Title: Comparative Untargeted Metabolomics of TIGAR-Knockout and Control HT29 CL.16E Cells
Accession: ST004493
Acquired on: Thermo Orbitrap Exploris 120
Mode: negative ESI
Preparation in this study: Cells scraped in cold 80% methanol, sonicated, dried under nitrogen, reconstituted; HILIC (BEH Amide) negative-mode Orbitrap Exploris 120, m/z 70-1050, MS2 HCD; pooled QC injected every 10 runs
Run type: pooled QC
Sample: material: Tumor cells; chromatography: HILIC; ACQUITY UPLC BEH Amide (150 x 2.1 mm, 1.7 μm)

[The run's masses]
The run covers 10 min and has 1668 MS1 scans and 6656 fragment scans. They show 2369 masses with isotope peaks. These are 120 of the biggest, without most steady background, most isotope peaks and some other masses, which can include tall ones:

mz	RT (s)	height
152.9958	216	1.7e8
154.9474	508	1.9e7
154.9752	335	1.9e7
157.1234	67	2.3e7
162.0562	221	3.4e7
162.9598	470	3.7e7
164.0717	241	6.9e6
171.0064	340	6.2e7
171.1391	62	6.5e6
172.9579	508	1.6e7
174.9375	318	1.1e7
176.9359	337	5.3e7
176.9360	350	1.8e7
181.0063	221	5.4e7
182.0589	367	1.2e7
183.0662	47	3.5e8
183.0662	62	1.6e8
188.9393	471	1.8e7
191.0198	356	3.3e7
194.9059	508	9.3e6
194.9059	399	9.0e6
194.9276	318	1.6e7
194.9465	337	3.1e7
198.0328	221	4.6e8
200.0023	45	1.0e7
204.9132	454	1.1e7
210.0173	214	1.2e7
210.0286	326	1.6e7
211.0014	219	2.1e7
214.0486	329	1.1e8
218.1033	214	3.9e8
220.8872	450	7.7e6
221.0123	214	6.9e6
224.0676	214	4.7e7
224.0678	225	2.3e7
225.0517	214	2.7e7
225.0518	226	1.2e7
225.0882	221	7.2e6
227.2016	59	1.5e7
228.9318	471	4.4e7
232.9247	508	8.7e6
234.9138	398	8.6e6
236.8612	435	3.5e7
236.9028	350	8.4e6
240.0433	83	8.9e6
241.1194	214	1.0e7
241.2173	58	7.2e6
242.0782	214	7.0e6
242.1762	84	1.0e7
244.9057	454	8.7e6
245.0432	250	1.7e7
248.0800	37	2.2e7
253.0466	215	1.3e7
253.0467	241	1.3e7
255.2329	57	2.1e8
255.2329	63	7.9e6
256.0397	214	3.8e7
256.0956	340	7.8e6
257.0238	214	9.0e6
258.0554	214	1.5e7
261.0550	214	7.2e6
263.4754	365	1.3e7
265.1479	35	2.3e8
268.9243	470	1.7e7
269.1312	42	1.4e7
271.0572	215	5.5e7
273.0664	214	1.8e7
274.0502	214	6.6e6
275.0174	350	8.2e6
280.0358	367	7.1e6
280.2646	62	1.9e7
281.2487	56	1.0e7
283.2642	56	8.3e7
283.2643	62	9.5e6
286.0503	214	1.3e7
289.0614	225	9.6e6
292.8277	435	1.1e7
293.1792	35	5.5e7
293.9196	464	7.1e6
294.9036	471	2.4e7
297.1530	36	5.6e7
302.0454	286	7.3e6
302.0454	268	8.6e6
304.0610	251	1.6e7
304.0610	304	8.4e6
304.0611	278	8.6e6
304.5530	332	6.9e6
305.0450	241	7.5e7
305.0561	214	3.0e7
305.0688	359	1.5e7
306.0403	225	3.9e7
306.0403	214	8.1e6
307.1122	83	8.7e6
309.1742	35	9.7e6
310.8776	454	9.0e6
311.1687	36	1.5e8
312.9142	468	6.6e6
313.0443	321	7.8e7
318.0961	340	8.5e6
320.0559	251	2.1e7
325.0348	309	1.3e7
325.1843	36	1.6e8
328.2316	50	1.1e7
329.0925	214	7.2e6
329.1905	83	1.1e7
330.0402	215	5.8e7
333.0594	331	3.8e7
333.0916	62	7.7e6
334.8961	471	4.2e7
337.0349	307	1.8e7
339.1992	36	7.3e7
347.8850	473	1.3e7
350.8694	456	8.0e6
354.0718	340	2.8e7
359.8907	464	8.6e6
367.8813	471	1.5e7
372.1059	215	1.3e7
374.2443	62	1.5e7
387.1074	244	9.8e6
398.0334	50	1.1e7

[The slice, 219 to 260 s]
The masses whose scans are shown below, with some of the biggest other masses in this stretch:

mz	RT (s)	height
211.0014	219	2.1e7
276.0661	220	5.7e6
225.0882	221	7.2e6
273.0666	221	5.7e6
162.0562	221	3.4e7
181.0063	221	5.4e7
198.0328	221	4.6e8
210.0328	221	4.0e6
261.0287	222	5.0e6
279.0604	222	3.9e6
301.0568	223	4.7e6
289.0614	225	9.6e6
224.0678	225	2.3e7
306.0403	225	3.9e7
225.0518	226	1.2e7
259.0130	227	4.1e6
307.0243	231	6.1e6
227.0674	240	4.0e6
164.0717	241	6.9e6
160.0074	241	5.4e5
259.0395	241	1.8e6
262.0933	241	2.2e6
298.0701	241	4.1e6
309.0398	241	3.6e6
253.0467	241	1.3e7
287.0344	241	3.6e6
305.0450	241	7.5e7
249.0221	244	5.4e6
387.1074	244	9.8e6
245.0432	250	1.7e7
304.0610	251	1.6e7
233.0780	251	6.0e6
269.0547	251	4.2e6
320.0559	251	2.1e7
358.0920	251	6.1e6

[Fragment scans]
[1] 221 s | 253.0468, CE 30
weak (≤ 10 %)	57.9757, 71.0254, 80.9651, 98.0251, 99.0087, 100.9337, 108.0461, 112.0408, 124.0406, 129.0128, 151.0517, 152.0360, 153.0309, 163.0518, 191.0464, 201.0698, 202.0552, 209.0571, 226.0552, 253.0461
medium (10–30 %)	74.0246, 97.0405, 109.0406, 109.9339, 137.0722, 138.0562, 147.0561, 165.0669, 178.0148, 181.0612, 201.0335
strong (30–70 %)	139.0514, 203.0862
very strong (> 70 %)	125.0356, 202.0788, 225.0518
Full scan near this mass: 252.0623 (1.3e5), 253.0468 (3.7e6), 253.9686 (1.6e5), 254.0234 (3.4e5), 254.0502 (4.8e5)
Ion C10H9N2O6-, likely [M-H]- of C10H10N2O6; structure open. Estimated probability 0.98.
Peak assignments: m/z 253.0461 C10H9N2O6- (precursor); m/z 225.0518 C9H9N2O5- (CO lost); m/z 209.0571 C9H9N2O4- (CO2 lost); m/z 191.0464 C9H7N2O3- (CH2O3 lost); m/z 181.0612 C8H9N2O3- (C2O3 lost); m/z 165.0669 C8H9N2O2- (C2O4 lost); m/z 163.0518 C8H7N2O2- (C2H2O4 lost); m/z 153.0309 C6H5N2O3-; m/z 152.0360 C7H6NO3-; m/z 151.0517 C7H7N2O2-; m/z 147.0561 C8H7N2O-; m/z 139.0514 C6H7N2O2-; m/z 138.0562 C7H8NO2-; m/z 137.0722 C7H9N2O-; m/z 125.0356 C5H5N2O2-; m/z 124.0406 C6H6NO2-; m/z 112.0408 C5H6NO2-; m/z 109.0406 C5H5N2O-; m/z 99.0087 C4H3O3-; m/z 98.0251 C4H4NO2-; m/z 97.0405 C4H5N2O-; m/z 74.0246 C2H4NO2-

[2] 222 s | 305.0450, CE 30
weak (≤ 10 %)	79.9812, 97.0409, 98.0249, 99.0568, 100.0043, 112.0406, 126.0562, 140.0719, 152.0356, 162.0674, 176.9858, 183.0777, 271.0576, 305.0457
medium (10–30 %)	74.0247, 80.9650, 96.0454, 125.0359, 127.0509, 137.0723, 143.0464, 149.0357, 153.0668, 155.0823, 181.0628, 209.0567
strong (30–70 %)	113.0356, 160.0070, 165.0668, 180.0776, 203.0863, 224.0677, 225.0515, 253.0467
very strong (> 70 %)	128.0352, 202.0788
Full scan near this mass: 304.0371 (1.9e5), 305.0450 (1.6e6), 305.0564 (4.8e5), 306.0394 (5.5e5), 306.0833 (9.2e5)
Tentative composition C10H13N2O7S-. A better scan would help confirm this. Estimated probability 0.79.
Peak assignments: m/z 305.0457 C10H13N2O7S- (precursor); m/z 271.0576 C10H11N2O7- (H2S lost); m/z 253.0467 C10H9N2O6-; m/z 225.0515 C9H9N2O5- (CH4O2S lost); m/z 209.0567 C9H9N2O4- (CH4O3S lost); m/z 183.0777 C8H11N2O3-; m/z 176.9858 C5H5O5S-; m/z 165.0668 C8H9N2O2-; m/z 160.0070 C5H6NO3S-; m/z 155.0823 C7H11N2O2-; m/z 153.0668 C7H9N2O2-; m/z 152.0356 C7H6NO3-; m/z 149.0357 C7H5N2O2-; m/z 143.0464 C5H7N2O3-; m/z 140.0719 C7H10NO2-; m/z 137.0723 C7H9N2O-; m/z 128.0352 C5H6NO3-; m/z 127.0509 C5H7N2O2-; m/z 126.0562 C6H8NO2-; m/z 125.0359 C5H5N2O2-; m/z 113.0356 C4H5N2O2-; m/z 112.0406 C5H6NO2-; m/z 100.0043 C3H2NO3-; m/z 99.0568 C4H7N2O-; m/z 98.0249 C4H4NO2-; m/z 97.0409 C4H5N2O-; m/z 96.0454 C5H6NO-; m/z 80.9650 HO3S-; m/z 74.0247 C2H4NO2-

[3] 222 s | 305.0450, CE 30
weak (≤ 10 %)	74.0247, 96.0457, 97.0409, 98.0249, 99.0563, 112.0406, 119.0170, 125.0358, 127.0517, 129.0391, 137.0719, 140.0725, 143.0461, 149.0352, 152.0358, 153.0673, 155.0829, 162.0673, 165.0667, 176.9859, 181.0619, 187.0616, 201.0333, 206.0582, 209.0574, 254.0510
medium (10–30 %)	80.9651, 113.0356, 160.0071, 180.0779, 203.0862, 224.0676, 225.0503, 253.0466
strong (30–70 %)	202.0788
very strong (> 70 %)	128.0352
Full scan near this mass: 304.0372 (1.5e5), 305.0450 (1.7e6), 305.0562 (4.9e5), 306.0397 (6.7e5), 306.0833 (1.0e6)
Tentative composition C10H13N2O7S-. A better scan would help confirm this. Estimated probability 0.79.
Peak assignments: m/z 253.0466 C10H9N2O6-; m/z 209.0574 C9H9N2O4- (CH4O3S lost); m/z 181.0619 C8H9N2O3-; m/z 176.9859 C5H5O5S-; m/z 165.0667 C8H9N2O2-; m/z 160.0071 C5H6NO3S-; m/z 155.0829 C7H11N2O2-; m/z 153.0673 C7H9N2O2-; m/z 149.0352 C7H5N2O2-; m/z 143.0461 C5H7N2O3-; m/z 137.0719 C7H9N2O-; m/z 128.0352 C5H6NO3-; m/z 127.0517 C5H7N2O2-; m/z 125.0358 C5H5N2O2-; m/z 113.0356 C4H5N2O2-; m/z 98.0249 C4H4NO2-; m/z 96.0457 C5H6NO-; m/z 80.9651 HO3S-; m/z 74.0247 C2H4NO2-

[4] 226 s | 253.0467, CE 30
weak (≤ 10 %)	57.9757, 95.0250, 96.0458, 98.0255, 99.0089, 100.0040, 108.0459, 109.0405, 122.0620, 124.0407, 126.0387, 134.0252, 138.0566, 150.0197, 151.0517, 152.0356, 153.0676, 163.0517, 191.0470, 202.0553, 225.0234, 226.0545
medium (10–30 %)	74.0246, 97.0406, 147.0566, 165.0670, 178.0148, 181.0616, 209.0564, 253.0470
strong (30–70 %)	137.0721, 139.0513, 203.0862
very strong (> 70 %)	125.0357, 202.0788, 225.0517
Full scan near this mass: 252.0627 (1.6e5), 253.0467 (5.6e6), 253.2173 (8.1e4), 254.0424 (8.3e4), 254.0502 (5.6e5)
Comes out with scan 2, which has this ion among its fragments, so it may be a piece broken off in the ion source. From this scan alone: Ion C10H9N2O6-, likely [M-H]- of C10H10N2O6; structure open. Estimated probability 0.98.
Peak assignments: m/z 253.0470 C10H9N2O6- (precursor); m/z 225.0517 C9H9N2O5- (CO lost); m/z 209.0564 C9H9N2O4- (CO2 lost); m/z 191.0470 C9H7N2O3- (CH2O3 lost); m/z 181.0616 C8H9N2O3- (C2O3 lost); m/z 165.0670 C8H9N2O2- (C2O4 lost); m/z 163.0517 C8H7N2O2- (C2H2O4 lost); m/z 152.0356 C7H6NO3-; m/z 151.0517 C7H7N2O2-; m/z 150.0197 C7H4NO3-; m/z 147.0566 C8H7N2O-; m/z 139.0513 C6H7N2O2-; m/z 138.0566 C7H8NO2-; m/z 137.0721 C7H9N2O-; m/z 125.0357 C5H5N2O2-; m/z 124.0407 C6H6NO2-; m/z 109.0405 C5H5N2O-; m/z 108.0459 C6H6NO-; m/z 100.0040 C3H2NO3-; m/z 99.0089 C4H3O3-; m/z 98.0255 C4H4NO2-; m/z 97.0406 C4H5N2O-; m/z 74.0246 C2H4NO2-

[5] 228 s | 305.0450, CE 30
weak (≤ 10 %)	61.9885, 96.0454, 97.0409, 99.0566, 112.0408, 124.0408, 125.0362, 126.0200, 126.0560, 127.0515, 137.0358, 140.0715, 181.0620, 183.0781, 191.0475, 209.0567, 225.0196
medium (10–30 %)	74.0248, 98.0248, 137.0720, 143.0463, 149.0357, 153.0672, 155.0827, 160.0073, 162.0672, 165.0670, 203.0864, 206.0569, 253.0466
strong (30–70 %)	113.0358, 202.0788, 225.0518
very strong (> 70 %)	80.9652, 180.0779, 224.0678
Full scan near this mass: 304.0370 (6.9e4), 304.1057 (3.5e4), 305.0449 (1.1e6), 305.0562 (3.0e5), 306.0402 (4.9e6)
Tentative composition C10H13N2O7S-. A better scan would help confirm this. Estimated probability 0.79.
Peak assignments: m/z 253.0466 C10H9N2O6-; m/z 225.0518 C9H9N2O5- (CH4O2S lost); m/z 209.0567 C9H9N2O4- (CH4O3S lost); m/z 181.0620 C8H9N2O3-; m/z 165.0670 C8H9N2O2-; m/z 160.0073 C5H6NO3S-; m/z 155.0827 C7H11N2O2-; m/z 153.0672 C7H9N2O2-; m/z 149.0357 C7H5N2O2-; m/z 143.0463 C5H7N2O3-; m/z 137.0720 C7H9N2O-; m/z 137.0358 C6H5N2O2-; m/z 127.0515 C5H7N2O2-; m/z 126.0200 C5H4NO3-; m/z 125.0362 C5H5N2O2-; m/z 113.0358 C4H5N2O2-; m/z 99.0566 C4H7N2O-; m/z 98.0248 C4H4NO2-; m/z 96.0454 C5H6NO-; m/z 80.9652 HO3S-; m/z 74.0248 C2H4NO2-

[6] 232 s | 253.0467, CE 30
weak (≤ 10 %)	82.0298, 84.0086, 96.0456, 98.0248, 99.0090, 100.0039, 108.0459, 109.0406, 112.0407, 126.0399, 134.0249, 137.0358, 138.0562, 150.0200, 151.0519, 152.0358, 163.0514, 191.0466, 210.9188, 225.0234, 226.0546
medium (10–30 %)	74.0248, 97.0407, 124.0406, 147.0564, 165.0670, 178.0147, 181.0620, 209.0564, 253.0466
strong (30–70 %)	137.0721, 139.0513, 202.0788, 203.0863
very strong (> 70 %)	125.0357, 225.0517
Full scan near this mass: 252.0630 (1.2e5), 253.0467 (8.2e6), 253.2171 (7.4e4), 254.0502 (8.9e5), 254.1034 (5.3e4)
Comes out with scan 2, whose fragments include this mass, so it may be a piece formed before the scan. Without that clue: Ion C10H9N2O6-, likely [M-H]- of C10H10N2O6; structure open. Estimated probability 0.98.
Peak assignments: m/z 253.0466 C10H9N2O6- (precursor); m/z 225.0517 C9H9N2O5- (CO lost); m/z 209.0564 C9H9N2O4- (CO2 lost); m/z 191.0466 C9H7N2O3- (CH2O3 lost); m/z 181.0620 C8H9N2O3- (C2O3 lost); m/z 165.0670 C8H9N2O2- (C2O4 lost); m/z 163.0514 C8H7N2O2- (C2H2O4 lost); m/z 152.0358 C7H6NO3-; m/z 151.0519 C7H7N2O2-; m/z 150.0200 C7H4NO3-; m/z 147.0564 C8H7N2O-; m/z 139.0513 C6H7N2O2-; m/z 138.0562 C7H8NO2-; m/z 137.0721 C7H9N2O-; m/z 125.0357 C5H5N2O2-; m/z 124.0406 C6H6NO2-; m/z 109.0406 C5H5N2O-; m/z 108.0459 C6H6NO-; m/z 99.0090 C4H3O3-; m/z 97.0407 C4H5N2O-; m/z 74.0248 C2H4NO2-

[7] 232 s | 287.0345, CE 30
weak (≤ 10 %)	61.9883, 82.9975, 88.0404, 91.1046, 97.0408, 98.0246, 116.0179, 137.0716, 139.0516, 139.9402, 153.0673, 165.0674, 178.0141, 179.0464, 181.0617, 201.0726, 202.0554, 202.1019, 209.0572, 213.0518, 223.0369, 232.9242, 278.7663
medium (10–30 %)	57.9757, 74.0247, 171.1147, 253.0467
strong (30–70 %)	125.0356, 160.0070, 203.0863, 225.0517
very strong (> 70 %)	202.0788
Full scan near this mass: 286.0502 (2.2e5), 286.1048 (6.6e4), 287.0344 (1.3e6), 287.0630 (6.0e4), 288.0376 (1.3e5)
Ion C10H11N2O6S-, likely [M-H]- of C10H12N2O6S; structure open. Estimated probability 0.80.
Peak assignments: m/z 253.0467 C10H9N2O6- (H2S lost); m/z 225.0517 C9H9N2O5- (CH2OS lost); m/z 223.0369 C9H7N2O5- (CH4OS lost); m/z 213.0518 C8H9N2O5- (C2H2OS lost); m/z 209.0572 C9H9N2O4- (CH2O2S lost); m/z 181.0617 C8H9N2O3-; m/z 179.0464 C8H7N2O3-; m/z 165.0674 C8H9N2O2-; m/z 160.0070 C5H6NO3S-; m/z 153.0673 C7H9N2O2-; m/z 139.0516 C6H7N2O2-; m/z 137.0716 C7H9N2O-; m/z 125.0356 C5H5N2O2-; m/z 116.0179 C4H6NOS-; m/z 98.0246 C4H4NO2-; m/z 88.0404 C3H6NO2-; m/z 74.0247 C2H4NO2-; m/z 57.9757 CNS-

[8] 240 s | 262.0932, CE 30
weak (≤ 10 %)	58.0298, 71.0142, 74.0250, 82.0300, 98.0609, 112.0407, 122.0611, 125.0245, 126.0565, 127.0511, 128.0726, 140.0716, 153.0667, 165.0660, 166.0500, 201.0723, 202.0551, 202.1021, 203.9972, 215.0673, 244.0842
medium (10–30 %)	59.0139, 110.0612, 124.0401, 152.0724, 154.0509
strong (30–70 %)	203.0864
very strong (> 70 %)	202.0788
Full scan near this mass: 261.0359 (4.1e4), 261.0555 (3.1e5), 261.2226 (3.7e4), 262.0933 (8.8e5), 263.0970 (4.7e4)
Ion C10H16NO7-, likely [M-H]- of C10H17NO7; structure open. Much of the strong signal is not assigned to this ion.

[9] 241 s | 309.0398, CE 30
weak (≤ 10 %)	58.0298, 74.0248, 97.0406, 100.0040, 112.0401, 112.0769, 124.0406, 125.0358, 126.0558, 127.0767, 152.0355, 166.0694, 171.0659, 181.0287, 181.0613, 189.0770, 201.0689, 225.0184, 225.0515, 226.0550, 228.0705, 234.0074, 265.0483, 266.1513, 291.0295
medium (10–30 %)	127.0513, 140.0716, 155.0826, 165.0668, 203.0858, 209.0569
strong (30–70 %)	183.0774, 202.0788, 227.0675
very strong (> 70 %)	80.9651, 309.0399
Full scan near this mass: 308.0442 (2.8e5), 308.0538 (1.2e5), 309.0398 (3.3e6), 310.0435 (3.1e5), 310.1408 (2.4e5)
C9H13N2O8S- fits the precursor's mass; [M-H]- of C9H14N2O8S. Structure not assigned.
Peak assignments: m/z 309.0399 C9H13N2O8S- (precursor); m/z 291.0295 C9H11N2O7S- (H2O lost); m/z 227.0675 C9H11N2O5- (H2O3S lost); m/z 225.0515 C9H9N2O5-; m/z 225.0184 C5H9N2O6S- (C4H4O2 lost); m/z 209.0569 C9H9N2O4-; m/z 189.0770 C8H13O5-; m/z 183.0774 C8H11N2O3-; m/z 165.0668 C8H9N2O2-; m/z 155.0826 C7H11N2O2-; m/z 140.0716 C7H10NO2-; m/z 127.0513 C5H7N2O2-; m/z 126.0558 C6H8NO2-; m/z 124.0406 C6H6NO2-; m/z 112.0769 C6H10NO-; m/z 112.0401 C5H6NO2-; m/z 80.9651 HO3S-; m/z 74.0248 C2H4NO2-; m/z 58.0298 C2H4NO-

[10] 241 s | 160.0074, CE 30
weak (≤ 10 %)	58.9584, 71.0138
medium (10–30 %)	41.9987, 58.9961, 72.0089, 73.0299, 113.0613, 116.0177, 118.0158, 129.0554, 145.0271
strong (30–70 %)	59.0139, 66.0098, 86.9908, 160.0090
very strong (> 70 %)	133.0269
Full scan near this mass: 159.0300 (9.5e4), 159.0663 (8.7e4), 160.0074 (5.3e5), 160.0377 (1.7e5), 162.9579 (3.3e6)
Appears at about the same time as scan 7, which has this ion among its fragments, so it may be a piece formed before the scan. Without that clue: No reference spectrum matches. No confident formula. Losses from the precursor: CO2 to 116.0177. Low-mass fragments fit 73.0299 C3H5O2-, 72.0089 C2H2NO2-, 71.0138 C3H3O2-, 59.0139 C2H3O2-.

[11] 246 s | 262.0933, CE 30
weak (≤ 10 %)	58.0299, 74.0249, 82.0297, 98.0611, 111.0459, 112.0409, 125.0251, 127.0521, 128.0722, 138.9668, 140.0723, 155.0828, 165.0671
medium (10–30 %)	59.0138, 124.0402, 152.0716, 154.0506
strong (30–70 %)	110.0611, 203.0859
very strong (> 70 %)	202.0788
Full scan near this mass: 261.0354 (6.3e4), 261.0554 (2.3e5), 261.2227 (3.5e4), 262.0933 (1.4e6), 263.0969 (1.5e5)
Ion C10H16NO7-, likely [M-H]- of C10H17NO7; structure open. Much of the strong signal is not assigned to this ion.

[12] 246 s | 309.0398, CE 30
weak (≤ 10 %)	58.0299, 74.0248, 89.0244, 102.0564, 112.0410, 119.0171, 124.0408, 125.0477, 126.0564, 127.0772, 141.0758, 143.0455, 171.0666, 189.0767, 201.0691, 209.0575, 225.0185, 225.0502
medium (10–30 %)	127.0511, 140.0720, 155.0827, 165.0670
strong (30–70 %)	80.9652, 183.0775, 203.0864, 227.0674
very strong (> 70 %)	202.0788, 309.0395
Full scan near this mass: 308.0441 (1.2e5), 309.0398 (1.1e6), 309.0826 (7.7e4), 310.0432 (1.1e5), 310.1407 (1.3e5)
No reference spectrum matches. No confident formula. Low-mass fragments fit 171.0666 C8H11O4-, 155.0827 C7H11N2O2-, 140.0720 C7H10NO2-, 127.0511 C5H7N2O2-, 126.0564 C6H8NO2-, 89.0244 C3H5O3-.

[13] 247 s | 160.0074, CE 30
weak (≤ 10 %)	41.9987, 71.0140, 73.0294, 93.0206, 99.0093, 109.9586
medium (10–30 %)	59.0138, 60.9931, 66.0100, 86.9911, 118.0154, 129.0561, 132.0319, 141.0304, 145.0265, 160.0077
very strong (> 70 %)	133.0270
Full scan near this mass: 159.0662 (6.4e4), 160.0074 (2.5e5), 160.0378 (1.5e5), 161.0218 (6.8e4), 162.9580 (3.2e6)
This mass peaks at the same time as that of scan 7, whose fragments include this mass, so it may be a piece broken off in the ion source. Without that clue: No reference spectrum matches. No confident formula. Low-mass fragments fit 73.0294 C3H5O2-, 71.0140 C3H3O2-, 59.0138 C2H3O2-.

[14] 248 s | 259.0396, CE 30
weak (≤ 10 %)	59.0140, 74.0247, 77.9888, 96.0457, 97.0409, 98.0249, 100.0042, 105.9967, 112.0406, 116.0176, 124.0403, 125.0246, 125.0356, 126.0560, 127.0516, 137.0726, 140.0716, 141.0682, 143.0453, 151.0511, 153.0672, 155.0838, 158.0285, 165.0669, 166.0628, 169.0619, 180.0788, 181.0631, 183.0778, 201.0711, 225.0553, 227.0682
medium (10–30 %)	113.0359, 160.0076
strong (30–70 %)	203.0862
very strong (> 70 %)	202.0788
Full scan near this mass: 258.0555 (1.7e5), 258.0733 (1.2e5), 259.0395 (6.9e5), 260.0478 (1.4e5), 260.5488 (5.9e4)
Tentative composition C9H11N2O5S-. Another ion of the same compound would help confirm this. Much of the strong signal is not assigned to this ion.

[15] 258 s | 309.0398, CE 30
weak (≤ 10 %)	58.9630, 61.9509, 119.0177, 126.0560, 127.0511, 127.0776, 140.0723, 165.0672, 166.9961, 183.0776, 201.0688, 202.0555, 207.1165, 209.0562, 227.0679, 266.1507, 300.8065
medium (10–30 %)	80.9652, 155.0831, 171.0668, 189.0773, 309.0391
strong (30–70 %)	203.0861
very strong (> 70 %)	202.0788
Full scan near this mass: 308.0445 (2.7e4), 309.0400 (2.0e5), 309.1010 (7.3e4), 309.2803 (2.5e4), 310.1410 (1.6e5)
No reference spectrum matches. No confident formula. Low-mass fragments fit 127.0511 C5H7N2O2-, 126.0560 C6H8NO2-.

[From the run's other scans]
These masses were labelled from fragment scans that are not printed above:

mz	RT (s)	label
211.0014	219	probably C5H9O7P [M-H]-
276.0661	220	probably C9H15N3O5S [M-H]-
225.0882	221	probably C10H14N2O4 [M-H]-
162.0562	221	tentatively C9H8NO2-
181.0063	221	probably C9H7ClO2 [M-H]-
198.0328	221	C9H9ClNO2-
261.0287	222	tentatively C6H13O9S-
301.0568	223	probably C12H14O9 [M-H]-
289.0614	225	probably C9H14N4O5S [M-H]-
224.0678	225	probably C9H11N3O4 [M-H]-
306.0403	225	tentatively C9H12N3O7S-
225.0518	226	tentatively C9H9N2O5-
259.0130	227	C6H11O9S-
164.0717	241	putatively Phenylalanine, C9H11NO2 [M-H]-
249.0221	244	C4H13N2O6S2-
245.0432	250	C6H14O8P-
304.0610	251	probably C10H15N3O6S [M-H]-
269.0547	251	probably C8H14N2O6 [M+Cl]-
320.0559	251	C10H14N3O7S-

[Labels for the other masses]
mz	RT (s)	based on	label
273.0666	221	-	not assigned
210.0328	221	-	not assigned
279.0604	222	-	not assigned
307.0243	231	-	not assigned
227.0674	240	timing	probably [M+NO3]- of the molecule that gives 164.0717 (putatively Phenylalanine)
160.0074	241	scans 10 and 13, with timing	probably an in-source fragment of the molecule that gives 305.0450 (tentatively C10H13N2O7S-)
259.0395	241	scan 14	tentatively C9H11N2O5S- (the spectrum may be mixed)
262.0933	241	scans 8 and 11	probably C10H17NO7 [M-H]- (the spectrum may be mixed)
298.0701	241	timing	probably [M+Cl]- of the molecule that gives 262.0933 (C10H17NO7)
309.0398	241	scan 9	probably C9H14N2O8S [M-H]-
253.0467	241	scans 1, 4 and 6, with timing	C10H9N2O6-, probably an in-source fragment of the molecule that gives 305.0450 (tentatively C10H13N2O7S-)
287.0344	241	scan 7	probably C10H12N2O6S [M-H]-
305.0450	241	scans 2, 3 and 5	tentatively C10H13N2O7S-
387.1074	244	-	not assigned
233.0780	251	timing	probably [M-H]- of the molecule that gives 269.0547 (C8H14N2O6)
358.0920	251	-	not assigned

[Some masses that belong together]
- At 241 s, 2 masses probably come from one molecule, putatively Phenylalanine (C9H11NO2): 164.0717 [M-H]- and 227.0674 [M+NO3]-.
- At 241 s, 2 masses probably come from one molecule, C10H17NO7: 262.0933 [M-H]- and 298.0701 [M+Cl]-.
- At 251 s, 2 masses probably come from one molecule, C8H14N2O6: 269.0547 [M+Cl]- and 233.0780 [M-H]-.